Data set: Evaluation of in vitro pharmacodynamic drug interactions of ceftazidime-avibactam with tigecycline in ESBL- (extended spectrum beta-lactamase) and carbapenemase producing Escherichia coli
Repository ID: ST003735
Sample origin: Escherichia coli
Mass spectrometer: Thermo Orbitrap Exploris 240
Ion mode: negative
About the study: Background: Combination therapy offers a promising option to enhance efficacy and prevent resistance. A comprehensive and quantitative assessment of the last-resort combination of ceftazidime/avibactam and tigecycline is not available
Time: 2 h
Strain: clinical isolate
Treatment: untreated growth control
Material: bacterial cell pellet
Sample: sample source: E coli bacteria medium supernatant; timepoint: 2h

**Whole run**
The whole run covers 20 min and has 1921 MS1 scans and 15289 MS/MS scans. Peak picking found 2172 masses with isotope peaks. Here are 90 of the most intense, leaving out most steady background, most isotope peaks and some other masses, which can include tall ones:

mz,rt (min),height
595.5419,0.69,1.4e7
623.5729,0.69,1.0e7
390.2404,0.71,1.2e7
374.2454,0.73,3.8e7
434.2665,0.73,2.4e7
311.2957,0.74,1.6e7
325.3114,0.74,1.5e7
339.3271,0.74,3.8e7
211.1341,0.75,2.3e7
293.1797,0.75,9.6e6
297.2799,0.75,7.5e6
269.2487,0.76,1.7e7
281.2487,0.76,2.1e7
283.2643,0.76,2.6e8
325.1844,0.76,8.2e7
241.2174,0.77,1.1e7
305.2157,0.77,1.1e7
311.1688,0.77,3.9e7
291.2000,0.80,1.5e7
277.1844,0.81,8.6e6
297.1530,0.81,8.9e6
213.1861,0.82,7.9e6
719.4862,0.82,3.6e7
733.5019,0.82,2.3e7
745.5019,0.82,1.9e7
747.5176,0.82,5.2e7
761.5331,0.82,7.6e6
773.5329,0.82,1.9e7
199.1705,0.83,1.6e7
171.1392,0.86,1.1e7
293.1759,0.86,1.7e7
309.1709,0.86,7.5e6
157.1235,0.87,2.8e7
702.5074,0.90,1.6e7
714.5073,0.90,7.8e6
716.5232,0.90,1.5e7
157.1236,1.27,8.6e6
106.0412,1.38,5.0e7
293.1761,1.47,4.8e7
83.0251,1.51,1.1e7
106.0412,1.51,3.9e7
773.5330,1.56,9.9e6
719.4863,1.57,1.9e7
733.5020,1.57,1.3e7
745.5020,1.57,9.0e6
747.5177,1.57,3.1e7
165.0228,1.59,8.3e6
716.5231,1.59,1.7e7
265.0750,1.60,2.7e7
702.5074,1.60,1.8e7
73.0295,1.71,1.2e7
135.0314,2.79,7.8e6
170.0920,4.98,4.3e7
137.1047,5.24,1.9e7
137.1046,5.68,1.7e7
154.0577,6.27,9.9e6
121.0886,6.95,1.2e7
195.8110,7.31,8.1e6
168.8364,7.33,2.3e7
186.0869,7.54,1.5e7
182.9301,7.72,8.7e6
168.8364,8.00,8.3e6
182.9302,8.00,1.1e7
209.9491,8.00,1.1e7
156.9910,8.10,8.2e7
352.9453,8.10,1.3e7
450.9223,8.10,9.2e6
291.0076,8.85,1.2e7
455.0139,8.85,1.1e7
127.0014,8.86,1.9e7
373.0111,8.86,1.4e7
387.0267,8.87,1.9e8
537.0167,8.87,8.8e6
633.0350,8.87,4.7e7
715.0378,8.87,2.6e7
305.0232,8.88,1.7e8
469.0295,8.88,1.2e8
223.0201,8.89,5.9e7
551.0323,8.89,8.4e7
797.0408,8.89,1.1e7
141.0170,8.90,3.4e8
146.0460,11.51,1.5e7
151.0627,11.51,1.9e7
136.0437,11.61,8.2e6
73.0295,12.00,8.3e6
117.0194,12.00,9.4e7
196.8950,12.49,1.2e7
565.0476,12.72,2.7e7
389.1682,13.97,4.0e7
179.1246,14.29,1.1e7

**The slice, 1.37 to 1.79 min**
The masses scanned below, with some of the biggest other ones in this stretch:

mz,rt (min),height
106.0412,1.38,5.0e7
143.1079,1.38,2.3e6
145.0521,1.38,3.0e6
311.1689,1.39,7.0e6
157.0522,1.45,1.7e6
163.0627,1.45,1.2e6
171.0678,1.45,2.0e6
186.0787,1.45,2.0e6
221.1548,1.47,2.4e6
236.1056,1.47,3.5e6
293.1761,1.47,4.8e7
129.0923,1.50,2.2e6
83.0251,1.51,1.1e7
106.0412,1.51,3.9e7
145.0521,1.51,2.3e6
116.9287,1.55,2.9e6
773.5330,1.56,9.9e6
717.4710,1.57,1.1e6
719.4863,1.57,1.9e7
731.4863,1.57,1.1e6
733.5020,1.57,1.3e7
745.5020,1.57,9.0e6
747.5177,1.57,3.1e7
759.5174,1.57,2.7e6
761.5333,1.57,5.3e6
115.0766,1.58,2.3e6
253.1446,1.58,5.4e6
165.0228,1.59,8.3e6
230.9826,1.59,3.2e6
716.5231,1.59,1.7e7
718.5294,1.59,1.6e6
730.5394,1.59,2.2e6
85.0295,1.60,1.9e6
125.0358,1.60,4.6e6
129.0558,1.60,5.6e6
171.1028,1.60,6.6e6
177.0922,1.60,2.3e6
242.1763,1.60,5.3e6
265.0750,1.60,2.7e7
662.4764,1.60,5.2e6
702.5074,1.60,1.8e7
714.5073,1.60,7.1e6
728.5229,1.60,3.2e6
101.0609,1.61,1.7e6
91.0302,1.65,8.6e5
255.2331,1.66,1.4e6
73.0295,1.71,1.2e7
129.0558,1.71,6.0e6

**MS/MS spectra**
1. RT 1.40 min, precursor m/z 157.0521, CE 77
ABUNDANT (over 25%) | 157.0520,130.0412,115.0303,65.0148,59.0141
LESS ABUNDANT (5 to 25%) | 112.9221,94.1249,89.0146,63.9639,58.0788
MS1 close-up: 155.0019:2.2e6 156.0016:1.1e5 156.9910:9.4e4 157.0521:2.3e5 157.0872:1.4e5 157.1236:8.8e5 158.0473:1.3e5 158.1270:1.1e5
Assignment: C8H5N4-; most likely C8H6N4 as [M-H]-. No structure assigned.
Fragment ions:
65.0148 C3HN2-
130.0412 C7H4N3-
157.0520 precursor
Chance of each structure for C8H6N4 [M-H]-:
[3-(cyanoamino)phenyl]cyanamide, N#CNc1cccc(NC#N)c1 (0.05)
[2-(cyanoamino)phenyl]cyanamide, N#CNc1ccccc1NC#N (0.05)
quinoxaline-2,3-diimine, N=C1N=c2ccccc2=NC1=N (0.05)
[4-(cyanoamino)phenyl]cyanamide, N#CNc1ccc(NC#N)cc1 (0.04)
none of these (0.81)

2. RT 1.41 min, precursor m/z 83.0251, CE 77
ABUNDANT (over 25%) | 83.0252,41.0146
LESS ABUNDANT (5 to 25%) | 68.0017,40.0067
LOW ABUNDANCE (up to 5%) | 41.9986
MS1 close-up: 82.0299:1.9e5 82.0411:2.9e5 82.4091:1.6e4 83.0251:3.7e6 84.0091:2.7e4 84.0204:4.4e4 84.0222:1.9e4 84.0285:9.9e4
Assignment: C3H3N2O-; most likely C3H4N2O as [M-H]-. No structure assigned.
Fragment ions:
41.9986 CNO-
68.0017 C2N2O-•
83.0252 precursor
Chance of each structure for C3H4N2O [M-H]-:
N-cyanoacetamide, CC(=O)NC#N (0.43)
none of these (0.57)

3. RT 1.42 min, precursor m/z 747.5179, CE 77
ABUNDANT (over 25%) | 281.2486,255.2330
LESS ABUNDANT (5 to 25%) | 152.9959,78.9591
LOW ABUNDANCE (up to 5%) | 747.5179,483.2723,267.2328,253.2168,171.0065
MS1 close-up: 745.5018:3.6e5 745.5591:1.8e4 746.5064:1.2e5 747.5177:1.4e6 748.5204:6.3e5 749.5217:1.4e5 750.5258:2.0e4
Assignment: phosphatidylglycerol (or its isomer BMP); PG 16:0_18:1; C40H77O10P; [M-H]-. Chain lengths come from the fragments; sn-positions and double-bond positions are open.
Fragment ions:
78.9591 O3P-
152.9959 C3H6O5P-
255.2330 C16H31O2-
281.2486 C18H33O2-
747.5179 precursor

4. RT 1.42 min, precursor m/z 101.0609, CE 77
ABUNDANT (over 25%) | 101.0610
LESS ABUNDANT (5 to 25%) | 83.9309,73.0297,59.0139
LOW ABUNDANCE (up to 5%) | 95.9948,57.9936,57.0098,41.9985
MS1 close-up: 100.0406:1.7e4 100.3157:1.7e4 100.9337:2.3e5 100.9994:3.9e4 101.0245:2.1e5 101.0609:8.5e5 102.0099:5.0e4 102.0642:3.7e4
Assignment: C5H9O2-; most likely C5H10O2 as [M-H]-. No structure assigned.
Fragment ions:
59.0139 C2H3O2-
73.0297 C3H5O2-
101.0610 precursor
Chance of each structure for C5H10O2 [M-H]-:
Pivalic acid, CC(C)(C)C(=O)O (0.22)
2-methylbutanoate, CCC(C)C(=O)O (0.14)
2-methylcyclobutane-1,1-diol, CC1CCC1(O)O (0.08)
Ethyl propionate, CCOC(=O)CC (0.07)
none of these (0.49)

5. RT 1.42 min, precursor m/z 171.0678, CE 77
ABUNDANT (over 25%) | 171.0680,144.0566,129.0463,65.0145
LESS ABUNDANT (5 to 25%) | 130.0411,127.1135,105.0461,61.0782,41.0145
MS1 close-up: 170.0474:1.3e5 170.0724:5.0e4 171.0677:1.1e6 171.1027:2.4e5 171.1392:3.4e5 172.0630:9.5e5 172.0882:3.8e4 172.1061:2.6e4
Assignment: Ion formula C9H7N4-; adduct and structure open.
Fragment ions:
65.0145 C3HN2-
105.0461 C6H5N2-
129.0463 C8H5N2-
130.0411 C7H4N3-
144.0566 C8H6N3-
171.0680 precursor

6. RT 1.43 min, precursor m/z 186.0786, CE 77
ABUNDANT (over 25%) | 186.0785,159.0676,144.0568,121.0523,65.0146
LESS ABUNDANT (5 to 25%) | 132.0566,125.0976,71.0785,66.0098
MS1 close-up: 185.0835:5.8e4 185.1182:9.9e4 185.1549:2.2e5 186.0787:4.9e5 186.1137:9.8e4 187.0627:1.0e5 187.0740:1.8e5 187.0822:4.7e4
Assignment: Ion formula C9H8N5-; adduct and structure open.
Fragment ions:
65.0146 C3HN2-
121.0523 C5H5N4-
132.0566 C7H6N3-
144.0568 C8H6N3-
159.0676 C8H7N4-
186.0785 precursor

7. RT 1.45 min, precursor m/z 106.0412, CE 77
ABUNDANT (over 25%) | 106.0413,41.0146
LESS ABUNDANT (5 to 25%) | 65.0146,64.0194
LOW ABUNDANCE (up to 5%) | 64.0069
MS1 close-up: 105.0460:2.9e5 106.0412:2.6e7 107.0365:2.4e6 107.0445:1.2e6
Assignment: C5H4N3-; most likely C5H5N3 as [M-H]-. No structure assigned.
Fragment ions:
64.0194 C4H2N-
65.0146 C3HN2-
106.0413 precursor
Chance of each structure for C5H5N3 [M-H]-:
5-ethynyl-1H-imidazol-2-amine, C#Cc1cnc(N)[nH]1 (0.11)
CC(CC#N)=NC#N (in silico) (0.04)
none of these (0.85)

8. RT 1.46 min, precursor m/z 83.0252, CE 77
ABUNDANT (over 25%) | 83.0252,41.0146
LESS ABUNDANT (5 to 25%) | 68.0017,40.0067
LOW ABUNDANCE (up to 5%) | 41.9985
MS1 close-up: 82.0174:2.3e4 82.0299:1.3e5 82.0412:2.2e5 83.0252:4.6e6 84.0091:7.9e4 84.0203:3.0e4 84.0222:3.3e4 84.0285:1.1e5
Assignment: C3H3N2O-; most likely C3H4N2O as [M-H]-. No structure assigned.
Fragment ions:
41.9985 CNO-
68.0017 C2N2O-•
83.0252 precursor
Chance of each structure for C3H4N2O [M-H]-:
N-cyanoacetamide, CC(=O)NC#N (0.43)
none of these (0.57)

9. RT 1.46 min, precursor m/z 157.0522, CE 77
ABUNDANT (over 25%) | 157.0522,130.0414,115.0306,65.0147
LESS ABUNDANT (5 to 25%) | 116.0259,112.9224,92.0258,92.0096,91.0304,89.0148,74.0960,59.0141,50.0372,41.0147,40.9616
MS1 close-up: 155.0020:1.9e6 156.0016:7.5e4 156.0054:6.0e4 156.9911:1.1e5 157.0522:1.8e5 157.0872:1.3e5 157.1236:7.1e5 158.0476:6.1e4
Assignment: C8H5N4-; most likely C8H6N4 as [M-H]-. No structure assigned.
Fragment ions:
65.0147 C3HN2-
91.0304 C5H3N2-
92.0258 C4H2N3-
130.0414 C7H4N3-
157.0522 precursor
Chance of each structure for C8H6N4 [M-H]-:
[3-(cyanoamino)phenyl]cyanamide, N#CNc1cccc(NC#N)c1 (0.34)
1H-benzimidazol-2-ylcyanamide, N#CNc1nc2ccccc2[nH]1 (0.11)
2-amino-3H-benzimidazole-5-carbonitrile, N#Cc1ccc2nc(N)[nH]c2c1 (0.04)
[2-(cyanoamino)phenyl]cyanamide, N#CNc1ccccc1NC#N (0.04)
none of these (0.47)

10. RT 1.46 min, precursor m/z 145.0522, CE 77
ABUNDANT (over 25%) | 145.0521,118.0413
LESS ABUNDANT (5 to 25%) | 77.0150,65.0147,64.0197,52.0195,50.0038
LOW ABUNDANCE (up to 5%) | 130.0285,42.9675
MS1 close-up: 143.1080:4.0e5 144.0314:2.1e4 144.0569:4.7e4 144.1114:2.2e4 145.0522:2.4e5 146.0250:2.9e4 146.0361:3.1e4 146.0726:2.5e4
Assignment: C7H5N4-; most likely C7H6N4 as [M-H]-. No structure assigned.
Fragment ions:
50.0038 C3N-
52.0195 C3H2N-
64.0197 C4H2N-
65.0147 C3HN2-
77.0150 C4HN2-
118.0413 C6H4N3-
145.0521 precursor

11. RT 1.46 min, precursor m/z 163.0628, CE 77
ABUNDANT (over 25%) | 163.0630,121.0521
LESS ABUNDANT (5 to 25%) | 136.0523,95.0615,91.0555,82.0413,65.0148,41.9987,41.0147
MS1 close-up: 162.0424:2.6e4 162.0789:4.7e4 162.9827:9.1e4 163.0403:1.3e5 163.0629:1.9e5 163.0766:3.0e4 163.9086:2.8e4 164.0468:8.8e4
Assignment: C7H7N4O-; most likely C7H8N4O as [M-H]-. No structure assigned.
Fragment ions:
41.9987 CNO-
65.0148 C3HN2-
82.0413 C3H4N3-
95.0615 C5H7N2-
121.0521 C5H5N4-
136.0523 C6H6N3O-
163.0630 precursor
Chance of each structure for C7H8N4O [M-H]-:
2,5-dimethyl-1H-[1,2,4]triazolo[1,5-a]pyrimidin-7-one, Cc1cc(=O)n2[nH]c(C)nc2n1 (0.14)
2-amino-5-methyl-6H-pyrazolo[1,5-a]pyrimidin-7-one, CC1=Nc2cc(N)nn2C(=O)C1 (0.03)
none of these (0.83)

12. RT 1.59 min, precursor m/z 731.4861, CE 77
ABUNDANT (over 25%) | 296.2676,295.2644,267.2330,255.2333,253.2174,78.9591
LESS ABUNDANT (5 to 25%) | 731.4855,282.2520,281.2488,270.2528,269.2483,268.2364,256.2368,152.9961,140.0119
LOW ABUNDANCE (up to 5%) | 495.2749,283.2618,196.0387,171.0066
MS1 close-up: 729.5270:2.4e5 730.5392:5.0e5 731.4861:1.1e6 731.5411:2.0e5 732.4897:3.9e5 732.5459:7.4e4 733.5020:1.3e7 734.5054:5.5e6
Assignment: Lipid: PG 16:1_17:1 (C39H73O10P, [M-H]-). Chain lengths come from the fragments; sn-positions and double-bond positions are open.
Fragment ions:
78.9591 O3P-
152.9961 C3H6O5P-
253.2174 C16H29O2-
255.2333 C16H31O2-
267.2330 C17H31O2-
269.2483 C17H33O2-
281.2488 C18H33O2-
295.2644 C19H35O2-
731.4855 precursor

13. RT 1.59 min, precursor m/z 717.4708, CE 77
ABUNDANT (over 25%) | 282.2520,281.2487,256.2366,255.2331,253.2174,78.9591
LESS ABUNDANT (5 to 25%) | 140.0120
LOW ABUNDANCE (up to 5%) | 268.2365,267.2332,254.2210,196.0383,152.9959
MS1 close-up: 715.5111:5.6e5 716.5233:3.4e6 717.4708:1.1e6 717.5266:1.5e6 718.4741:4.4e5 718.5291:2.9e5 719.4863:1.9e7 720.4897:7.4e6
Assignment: Ion formula C38H70O10P-; adduct and structure open. Likely class: Glycerophospholipids.
Fragment ions:
78.9591 O3P-
253.2174 C16H29O2-
255.2331 C16H31O2-
281.2487 C18H33O2-

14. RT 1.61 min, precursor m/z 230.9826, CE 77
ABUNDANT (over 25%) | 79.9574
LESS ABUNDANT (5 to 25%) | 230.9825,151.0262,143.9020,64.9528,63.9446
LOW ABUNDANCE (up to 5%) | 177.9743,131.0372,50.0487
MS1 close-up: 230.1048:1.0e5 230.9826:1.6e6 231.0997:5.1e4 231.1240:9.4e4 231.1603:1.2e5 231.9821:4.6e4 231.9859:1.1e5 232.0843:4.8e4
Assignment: C5H11O4S3-; most likely C5H12O4S3 as [M-H]-. No structure assigned. Likely class: Sulfenyl compounds.
Fragment ions:
64.9528 HS2-
151.0262 C5H11OS2-
230.9825 precursor

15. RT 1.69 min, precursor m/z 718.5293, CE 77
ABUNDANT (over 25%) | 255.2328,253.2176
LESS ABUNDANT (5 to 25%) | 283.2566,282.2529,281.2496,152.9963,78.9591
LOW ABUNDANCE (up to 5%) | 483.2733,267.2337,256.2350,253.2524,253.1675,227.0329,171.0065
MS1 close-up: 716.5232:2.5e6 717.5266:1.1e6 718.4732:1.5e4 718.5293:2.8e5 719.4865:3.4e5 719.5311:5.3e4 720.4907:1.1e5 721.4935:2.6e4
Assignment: A weak lead: PE 34:1, C39H76NO8P, [M-H]-. The selected precursor is its M+2 isotope peak.

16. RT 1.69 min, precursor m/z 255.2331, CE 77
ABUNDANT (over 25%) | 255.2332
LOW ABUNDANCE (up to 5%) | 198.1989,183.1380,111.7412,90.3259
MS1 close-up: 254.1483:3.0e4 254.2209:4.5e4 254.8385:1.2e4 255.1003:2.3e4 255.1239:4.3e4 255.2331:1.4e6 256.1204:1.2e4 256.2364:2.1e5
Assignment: Ion formula C16H31O2-; adduct and structure open. This scan alone may not settle the call.

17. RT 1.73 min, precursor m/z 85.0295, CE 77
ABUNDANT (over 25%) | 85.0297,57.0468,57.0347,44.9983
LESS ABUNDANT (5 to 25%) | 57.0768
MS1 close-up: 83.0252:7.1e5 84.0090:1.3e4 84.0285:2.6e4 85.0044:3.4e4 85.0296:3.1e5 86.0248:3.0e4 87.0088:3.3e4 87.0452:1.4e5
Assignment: C4H5O2-; most likely C4H6O2 as [M-H]-. No structure assigned.
Fragment ions:
44.9983 CHO2-
57.0347 C3H5O-
85.0297 precursor
Chance of each structure for C4H6O2 [M-H]-:
Methacrylic acid, C=C(C)C(=O)O (0.34)
2-methylidenecyclopropane-1,1-diol, C=C1CC1(O)O (0.04)
Crotonic acid, CC=CC(=O)O (0.04)
none of these (0.58)

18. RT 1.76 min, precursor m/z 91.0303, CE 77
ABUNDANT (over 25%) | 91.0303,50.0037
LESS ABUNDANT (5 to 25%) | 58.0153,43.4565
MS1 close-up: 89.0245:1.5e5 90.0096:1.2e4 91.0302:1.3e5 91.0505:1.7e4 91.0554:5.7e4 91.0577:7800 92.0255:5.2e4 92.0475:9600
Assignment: C5H3N2-; most likely C5H4N2 as [M-H]-. No structure assigned. This scan alone may not settle the call.
Fragment ions:
50.0037 C3N-
91.0303 precursor
Chance of each structure for C5H4N2 [M-H]-:
Pyrrole-2-carbonitrile, N#Cc1ccc[nH]1 (0.33)
1H-pyrrole-3-carbonitrile, N#Cc1cc[nH]c1 (0.04)
none of these (0.63)

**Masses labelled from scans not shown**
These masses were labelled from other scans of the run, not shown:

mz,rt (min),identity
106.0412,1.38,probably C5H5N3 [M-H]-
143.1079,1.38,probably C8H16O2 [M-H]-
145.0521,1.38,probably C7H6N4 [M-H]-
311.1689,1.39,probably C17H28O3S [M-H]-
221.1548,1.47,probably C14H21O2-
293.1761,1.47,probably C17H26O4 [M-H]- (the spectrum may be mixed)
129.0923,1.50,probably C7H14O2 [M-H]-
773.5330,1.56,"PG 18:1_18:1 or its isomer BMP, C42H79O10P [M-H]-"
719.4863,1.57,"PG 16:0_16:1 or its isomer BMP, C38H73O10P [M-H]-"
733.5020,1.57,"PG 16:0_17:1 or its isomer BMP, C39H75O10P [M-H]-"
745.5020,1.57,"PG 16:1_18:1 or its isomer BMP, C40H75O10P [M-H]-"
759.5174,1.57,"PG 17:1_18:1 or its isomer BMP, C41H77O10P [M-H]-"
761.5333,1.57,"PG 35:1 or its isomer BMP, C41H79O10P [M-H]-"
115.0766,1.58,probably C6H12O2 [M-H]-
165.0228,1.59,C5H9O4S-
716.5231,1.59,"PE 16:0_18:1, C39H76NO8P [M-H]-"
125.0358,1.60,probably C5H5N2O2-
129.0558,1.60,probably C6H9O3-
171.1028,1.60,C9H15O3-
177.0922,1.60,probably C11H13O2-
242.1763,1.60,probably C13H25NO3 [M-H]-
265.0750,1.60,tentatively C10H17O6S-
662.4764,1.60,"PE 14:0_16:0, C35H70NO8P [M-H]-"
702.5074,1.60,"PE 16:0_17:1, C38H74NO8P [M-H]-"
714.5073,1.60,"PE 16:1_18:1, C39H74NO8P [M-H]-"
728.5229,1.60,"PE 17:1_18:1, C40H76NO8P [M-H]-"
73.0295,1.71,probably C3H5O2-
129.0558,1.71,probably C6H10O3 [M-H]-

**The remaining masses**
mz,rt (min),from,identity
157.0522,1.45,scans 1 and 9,probably C8H6N4 [M-H]-
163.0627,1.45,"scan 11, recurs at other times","probably C7H8N4O [M-H]- (perhaps background, or a peak's tail)"
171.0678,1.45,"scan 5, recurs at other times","C9H7N4- (perhaps background, or a peak's tail)"
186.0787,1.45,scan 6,C9H8N5-
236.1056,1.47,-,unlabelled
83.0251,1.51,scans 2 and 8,probably C3H4N2O [M-H]-
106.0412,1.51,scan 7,probably C5H5N3 [M-H]-
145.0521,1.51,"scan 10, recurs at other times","probably C7H6N4 [M-H]- (perhaps background, or a peak's tail)"
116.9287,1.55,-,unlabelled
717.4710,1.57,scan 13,C38H70O10P-
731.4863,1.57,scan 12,"PG 16:1_17:1 or its isomer BMP, C39H73O10P [M-H]-"
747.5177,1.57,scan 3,"PG 16:0_18:1 or its isomer BMP, C40H77O10P [M-H]-"
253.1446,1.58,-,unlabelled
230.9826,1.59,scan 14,probably C5H12O4S3 [M-H]-
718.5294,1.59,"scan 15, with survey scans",probably an isotope peak of 716.5231
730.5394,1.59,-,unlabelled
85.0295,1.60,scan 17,probably C4H6O2 [M-H]-
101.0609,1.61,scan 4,probably C5H10O2 [M-H]-
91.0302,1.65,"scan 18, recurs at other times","probably C5H4N2 [M-H]- (perhaps background, or a peak's tail)"
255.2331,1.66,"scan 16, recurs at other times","probably C16H31O2- (perhaps background, or a peak's tail)"